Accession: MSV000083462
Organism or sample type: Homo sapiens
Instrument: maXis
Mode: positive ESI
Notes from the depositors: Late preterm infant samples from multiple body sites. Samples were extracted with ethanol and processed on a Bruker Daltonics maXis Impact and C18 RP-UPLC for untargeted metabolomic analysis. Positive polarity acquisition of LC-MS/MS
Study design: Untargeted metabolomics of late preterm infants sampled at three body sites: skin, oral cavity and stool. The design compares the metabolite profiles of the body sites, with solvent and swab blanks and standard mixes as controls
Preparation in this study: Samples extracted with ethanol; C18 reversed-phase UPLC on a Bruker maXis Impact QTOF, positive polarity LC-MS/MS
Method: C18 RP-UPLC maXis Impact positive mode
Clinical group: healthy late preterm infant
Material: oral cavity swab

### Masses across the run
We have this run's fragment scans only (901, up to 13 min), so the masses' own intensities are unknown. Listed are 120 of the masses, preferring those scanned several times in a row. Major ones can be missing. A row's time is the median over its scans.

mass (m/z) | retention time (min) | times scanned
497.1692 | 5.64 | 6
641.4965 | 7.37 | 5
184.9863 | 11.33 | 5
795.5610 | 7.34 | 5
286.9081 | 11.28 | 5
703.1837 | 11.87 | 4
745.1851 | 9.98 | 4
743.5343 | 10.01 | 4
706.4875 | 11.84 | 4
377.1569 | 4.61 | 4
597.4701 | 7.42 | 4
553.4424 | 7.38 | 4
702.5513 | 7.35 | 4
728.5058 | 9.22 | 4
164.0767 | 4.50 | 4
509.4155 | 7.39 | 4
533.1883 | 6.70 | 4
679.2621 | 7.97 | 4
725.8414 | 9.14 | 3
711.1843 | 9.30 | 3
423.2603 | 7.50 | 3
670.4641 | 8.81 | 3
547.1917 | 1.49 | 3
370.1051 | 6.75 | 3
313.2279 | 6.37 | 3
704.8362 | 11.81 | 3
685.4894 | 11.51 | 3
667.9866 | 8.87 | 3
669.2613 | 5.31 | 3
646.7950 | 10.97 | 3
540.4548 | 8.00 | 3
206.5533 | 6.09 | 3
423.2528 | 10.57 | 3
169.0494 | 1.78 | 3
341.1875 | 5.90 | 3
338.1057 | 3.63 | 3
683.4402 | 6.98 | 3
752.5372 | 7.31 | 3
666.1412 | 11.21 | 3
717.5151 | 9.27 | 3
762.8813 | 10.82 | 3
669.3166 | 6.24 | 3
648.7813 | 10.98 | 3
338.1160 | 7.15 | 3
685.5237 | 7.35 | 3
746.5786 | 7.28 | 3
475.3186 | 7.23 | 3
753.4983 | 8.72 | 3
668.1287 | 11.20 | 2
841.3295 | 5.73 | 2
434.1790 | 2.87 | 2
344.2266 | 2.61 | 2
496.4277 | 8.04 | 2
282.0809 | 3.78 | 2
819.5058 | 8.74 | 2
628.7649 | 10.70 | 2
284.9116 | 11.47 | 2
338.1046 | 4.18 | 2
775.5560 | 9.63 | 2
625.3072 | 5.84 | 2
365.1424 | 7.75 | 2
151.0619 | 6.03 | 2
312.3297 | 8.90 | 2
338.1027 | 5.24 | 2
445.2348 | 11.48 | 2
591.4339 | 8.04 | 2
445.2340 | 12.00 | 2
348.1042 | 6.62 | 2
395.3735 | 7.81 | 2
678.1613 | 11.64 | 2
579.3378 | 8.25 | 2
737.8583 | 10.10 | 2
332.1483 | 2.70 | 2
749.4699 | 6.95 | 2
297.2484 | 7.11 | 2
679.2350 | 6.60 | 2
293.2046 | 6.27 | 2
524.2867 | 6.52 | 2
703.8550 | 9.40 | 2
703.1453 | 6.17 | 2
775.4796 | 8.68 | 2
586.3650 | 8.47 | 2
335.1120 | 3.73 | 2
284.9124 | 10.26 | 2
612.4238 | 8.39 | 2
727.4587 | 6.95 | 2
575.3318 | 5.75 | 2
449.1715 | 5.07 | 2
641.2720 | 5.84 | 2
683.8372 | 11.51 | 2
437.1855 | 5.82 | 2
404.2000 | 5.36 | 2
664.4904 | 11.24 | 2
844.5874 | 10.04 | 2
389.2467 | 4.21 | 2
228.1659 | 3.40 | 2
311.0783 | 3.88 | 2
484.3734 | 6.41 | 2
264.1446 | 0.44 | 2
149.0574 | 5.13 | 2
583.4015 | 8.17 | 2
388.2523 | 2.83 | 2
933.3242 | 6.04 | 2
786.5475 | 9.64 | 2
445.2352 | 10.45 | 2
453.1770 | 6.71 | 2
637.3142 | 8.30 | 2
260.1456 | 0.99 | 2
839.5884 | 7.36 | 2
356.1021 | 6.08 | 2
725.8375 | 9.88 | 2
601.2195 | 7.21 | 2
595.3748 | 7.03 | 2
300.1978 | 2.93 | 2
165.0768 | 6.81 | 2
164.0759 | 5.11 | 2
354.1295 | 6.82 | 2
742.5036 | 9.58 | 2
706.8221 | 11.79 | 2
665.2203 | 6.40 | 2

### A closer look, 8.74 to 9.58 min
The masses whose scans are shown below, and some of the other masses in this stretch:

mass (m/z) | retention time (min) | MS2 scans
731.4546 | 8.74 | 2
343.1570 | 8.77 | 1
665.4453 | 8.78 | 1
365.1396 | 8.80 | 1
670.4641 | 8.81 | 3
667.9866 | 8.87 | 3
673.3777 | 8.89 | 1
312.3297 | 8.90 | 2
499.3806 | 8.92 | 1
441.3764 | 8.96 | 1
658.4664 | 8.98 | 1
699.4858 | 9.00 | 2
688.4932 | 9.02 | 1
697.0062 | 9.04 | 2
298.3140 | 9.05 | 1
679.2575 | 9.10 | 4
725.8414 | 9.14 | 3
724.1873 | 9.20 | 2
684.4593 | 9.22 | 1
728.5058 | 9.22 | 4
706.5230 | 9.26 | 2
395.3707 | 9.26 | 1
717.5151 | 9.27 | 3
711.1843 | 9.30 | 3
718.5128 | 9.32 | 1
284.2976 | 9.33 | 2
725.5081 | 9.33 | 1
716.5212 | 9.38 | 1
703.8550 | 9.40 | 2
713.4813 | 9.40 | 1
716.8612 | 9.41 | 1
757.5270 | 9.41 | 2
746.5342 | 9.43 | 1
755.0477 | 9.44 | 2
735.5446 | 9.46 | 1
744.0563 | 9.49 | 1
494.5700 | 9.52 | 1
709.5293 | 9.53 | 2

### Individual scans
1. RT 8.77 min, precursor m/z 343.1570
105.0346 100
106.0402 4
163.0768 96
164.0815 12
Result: Tentatively Di(propylene glycol) dibenzoate, CC(COCC(C)OC(=O)c1ccccc1)OC(=O)c1ccccc1 (C20H22O5, [M+H]+). Estimated probability 0.61. Class: Benzene and substituted derivatives.
Possible structures for C20H22O5 [M+H]+ (probability):
Di(propylene glycol) dibenzoate, CC(COCC(C)OC(=O)c1ccccc1)OC(=O)c1ccccc1 (0.61)
2-(2-benzoyloxypropoxy)propyl benzoate, CC(COC(=O)c1ccccc1)OCC(C)OC(=O)c1ccccc1 (0.11)
3-(3-benzoyloxypropoxy)propyl benzoate, O=C(OCCCOCCCOC(=O)c1ccccc1)c1ccccc1 (0.10)
2-(1-benzoyloxypropan-2-yloxy)propyl benzoate, CC(COC(=O)c1ccccc1)OC(C)COC(=O)c1ccccc1 (0.09)
other (0.09)
Peak formulas, by exact mass:
m/z 105.0346 C7H5O+
m/z 163.0768 C10H11O2+ (loss of C10H12O3)

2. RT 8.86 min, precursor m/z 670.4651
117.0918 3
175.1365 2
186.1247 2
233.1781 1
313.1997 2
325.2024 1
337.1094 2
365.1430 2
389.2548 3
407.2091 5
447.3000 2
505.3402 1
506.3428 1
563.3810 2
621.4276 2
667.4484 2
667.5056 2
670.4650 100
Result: Tentative formulas, best first: C40H64NO7+ 0.10.

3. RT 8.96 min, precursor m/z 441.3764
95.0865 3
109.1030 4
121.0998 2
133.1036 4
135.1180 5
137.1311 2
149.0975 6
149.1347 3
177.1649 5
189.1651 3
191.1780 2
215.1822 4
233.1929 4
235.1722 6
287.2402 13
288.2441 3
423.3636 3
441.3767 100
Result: Composition C30H49O2+; not identified further. This scan alone may not settle the call.

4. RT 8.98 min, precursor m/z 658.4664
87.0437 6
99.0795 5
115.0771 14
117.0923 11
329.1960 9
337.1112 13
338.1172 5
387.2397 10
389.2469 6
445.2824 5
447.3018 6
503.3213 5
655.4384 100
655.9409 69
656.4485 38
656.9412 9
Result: By mass alone: 117.0923 C6H13O2+, 87.0437 C4H7O2+.

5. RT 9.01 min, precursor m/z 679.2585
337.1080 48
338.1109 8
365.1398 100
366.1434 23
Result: Tentative formulas, best first: C33H43O15+ 0.45; C31H44NaO15+ 0.16.

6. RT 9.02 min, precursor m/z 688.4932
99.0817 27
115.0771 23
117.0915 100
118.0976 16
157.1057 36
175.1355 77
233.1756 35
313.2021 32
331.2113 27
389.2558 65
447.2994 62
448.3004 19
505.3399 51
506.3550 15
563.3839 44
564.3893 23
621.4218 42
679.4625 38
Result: Tentative composition C37H70NO10+. Another ion of the same compound would help confirm this. Estimated probability 0.62.
Peak formulas, by exact mass:
m/z 99.0817 C6H11O+
m/z 117.0915 C6H13O2+
m/z 233.1756 C12H25O4+
m/z 313.2021 C17H29O5+
m/z 331.2113 C17H31O6+
m/z 389.2558 C20H37O7+
m/z 447.2994 C23H43O8+
m/z 505.3399 C26H49O9+ (loss of C11H21NO)
m/z 563.3839 C29H55O10+ (loss of C8H15N)

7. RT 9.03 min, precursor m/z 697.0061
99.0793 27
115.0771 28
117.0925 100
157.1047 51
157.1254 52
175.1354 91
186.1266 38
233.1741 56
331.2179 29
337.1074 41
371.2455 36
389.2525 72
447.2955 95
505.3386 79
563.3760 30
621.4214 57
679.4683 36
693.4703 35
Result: By mass alone: 117.0925 C6H13O2+.

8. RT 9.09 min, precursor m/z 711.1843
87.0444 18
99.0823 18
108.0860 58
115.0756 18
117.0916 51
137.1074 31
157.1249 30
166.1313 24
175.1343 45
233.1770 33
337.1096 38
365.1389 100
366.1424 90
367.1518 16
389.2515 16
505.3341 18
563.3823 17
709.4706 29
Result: By mass alone: 87.0444 C4H7O2+.

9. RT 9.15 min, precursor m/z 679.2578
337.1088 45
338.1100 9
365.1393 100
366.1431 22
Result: Tentative formulas, best first: C33H43O15+ 0.29; C31H44NaO15+ 0.09.

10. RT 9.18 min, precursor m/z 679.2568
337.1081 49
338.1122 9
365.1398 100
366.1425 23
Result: Tentative formulas, best first: C33H43O15+ 0.34; C31H44NaO15+ 0.10.

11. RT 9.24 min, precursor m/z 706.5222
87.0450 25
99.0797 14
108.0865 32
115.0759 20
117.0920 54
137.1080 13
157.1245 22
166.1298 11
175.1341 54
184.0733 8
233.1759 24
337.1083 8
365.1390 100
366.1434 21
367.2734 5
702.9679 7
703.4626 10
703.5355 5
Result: By mass alone: 137.1080 C8H13N2+, 87.0450 C4H7O2+.

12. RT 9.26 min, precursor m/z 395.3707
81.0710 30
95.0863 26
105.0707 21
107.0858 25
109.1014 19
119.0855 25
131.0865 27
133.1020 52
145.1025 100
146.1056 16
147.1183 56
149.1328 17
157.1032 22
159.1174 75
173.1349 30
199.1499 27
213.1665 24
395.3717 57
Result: By mass alone: 149.1328 C11H17+, 109.1014 C8H13+, 107.0858 C8H11+, 95.0863 C7H11+, 81.0710 C6H9+. Tentative formulas, best first: C29H47+ 0.23.

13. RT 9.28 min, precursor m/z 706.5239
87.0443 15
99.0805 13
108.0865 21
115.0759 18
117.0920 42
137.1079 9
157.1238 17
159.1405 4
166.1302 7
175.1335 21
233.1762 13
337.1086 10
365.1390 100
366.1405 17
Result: By mass alone: 157.1238 C9H17O2+, 137.1079 C8H13N2+, 87.0443 C4H7O2+.

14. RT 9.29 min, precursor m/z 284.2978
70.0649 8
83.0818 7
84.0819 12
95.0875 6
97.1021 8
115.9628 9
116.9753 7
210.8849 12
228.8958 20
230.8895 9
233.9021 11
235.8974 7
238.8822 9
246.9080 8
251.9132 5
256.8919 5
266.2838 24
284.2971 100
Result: C18H38NO+; most likely C18H37NO as [M+H]+. No structure assigned.

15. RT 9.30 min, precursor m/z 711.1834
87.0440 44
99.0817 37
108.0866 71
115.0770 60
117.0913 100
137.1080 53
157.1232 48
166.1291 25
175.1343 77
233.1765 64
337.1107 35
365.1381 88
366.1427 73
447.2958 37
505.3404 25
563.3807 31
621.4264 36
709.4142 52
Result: By mass alone: 137.1080 C8H13N2+, 115.0770 C6H11O2+, 87.0440 C4H7O2+.

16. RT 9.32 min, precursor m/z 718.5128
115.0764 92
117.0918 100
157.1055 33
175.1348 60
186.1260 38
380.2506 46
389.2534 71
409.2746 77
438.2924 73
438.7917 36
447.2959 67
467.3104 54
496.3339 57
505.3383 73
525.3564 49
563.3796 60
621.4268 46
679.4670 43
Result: Tentative formulas, best first: C38H72NO11+ 0.12.

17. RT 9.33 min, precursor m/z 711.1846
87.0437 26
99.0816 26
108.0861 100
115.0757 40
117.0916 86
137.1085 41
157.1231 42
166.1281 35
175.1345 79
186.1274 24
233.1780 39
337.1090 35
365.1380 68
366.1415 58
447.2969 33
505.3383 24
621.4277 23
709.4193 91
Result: By mass alone: 137.1085 C8H13N2+, 87.0437 C4H7O2+.

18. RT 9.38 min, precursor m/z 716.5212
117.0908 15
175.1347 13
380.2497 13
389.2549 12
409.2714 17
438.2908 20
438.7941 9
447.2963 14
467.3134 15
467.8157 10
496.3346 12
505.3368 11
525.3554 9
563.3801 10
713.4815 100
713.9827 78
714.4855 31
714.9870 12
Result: Tentative composition C39H75NO8P+. This scan alone may not settle the call. Some main peaks are unassigned, so the spectrum may be mixed.

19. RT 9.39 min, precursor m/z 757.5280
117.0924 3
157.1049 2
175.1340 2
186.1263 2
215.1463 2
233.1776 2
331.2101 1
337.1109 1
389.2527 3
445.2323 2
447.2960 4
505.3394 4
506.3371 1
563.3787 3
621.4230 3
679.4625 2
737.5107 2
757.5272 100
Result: Tentative composition C42H75N2NaO6P+. Another ion of the same compound would help confirm this. Estimated probability 0.87.
Peak formulas, by exact mass:
m/z 117.0924 C6H13O2+
m/z 757.5272 C42H75N2NaO6P+ precursor

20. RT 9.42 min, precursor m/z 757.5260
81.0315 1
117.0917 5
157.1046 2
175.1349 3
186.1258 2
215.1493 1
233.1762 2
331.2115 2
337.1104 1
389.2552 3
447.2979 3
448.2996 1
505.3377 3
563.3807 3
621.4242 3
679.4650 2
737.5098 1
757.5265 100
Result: Tentative composition C42H75N2NaO6P+. Another ion of the same compound would help confirm this. Estimated probability 0.88.
Peak formulas, by exact mass:
m/z 117.0917 C6H13O2+
m/z 215.1493 C12H20N2Na+
m/z 757.5265 C42H75N2NaO6P+ precursor

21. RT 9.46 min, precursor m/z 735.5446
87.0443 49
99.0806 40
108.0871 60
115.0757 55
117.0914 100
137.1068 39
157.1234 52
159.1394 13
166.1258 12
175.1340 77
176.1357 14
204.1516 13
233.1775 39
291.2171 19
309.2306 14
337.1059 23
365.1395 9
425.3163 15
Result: Tentative composition C42H76N2O6P+. This scan alone may not settle the call. Estimated probability 0.87.
Peak formulas, by exact mass:
m/z 87.0443 C4H7O2+
m/z 99.0806 C6H11O+
m/z 115.0757 C6H11O2+
m/z 117.0914 C6H13O2+
m/z 157.1234 C9H17O2+
m/z 159.1394 C9H19O2+

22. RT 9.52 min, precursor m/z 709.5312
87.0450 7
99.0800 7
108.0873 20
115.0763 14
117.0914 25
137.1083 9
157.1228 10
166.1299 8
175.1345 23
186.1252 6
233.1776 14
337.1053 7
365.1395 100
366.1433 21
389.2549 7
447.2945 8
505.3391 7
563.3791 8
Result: By mass alone: 137.1083 C8H13N2+, 87.0450 C4H7O2+.

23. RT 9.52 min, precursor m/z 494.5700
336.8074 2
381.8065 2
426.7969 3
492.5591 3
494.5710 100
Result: Composition C34H72N+; not identified further. This scan alone may not settle the call.

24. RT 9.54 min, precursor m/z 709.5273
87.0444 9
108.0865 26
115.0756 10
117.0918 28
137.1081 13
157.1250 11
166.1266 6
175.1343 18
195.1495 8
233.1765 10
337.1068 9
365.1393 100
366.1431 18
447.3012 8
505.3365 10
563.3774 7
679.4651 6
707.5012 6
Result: By mass alone: 137.1081 C8H13N2+, 87.0444 C4H7O2+.

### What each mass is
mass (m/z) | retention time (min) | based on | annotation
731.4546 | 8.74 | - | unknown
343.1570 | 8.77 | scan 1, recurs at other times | tentatively Di(propylene glycol) dibenzoate, C20H22O5 [M+H]+, usually a lab contaminant (perhaps background, or a peak's tail)
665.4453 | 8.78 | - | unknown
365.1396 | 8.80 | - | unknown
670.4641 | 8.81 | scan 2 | unknown
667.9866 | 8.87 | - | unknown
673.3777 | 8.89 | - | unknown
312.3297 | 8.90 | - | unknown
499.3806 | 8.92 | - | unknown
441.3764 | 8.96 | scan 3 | probably C30H49O2+
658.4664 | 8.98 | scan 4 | unknown
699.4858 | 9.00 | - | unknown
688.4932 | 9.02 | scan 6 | tentatively C37H70NO10+
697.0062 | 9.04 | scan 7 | unknown
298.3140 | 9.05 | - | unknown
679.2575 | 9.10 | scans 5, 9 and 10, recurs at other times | unknown (perhaps background, or a peak's tail)
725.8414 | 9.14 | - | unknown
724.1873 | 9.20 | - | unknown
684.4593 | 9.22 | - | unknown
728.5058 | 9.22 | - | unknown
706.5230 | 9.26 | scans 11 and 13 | unknown
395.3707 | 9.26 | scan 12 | unknown
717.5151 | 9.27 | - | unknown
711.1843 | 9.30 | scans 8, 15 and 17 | unknown
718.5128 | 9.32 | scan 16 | unknown
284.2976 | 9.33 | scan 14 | probably C18H37NO [M+H]+
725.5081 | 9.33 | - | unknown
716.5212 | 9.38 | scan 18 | tentatively C39H75NO8P+ (the spectrum may be mixed)
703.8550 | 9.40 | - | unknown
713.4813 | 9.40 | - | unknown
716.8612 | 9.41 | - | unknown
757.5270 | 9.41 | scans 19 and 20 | tentatively C42H75N2NaO6P+
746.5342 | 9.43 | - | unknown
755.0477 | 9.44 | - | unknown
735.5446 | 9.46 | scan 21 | tentatively C42H76N2O6P+
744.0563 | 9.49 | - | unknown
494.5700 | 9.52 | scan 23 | probably C34H72N+
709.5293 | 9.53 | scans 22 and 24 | unknown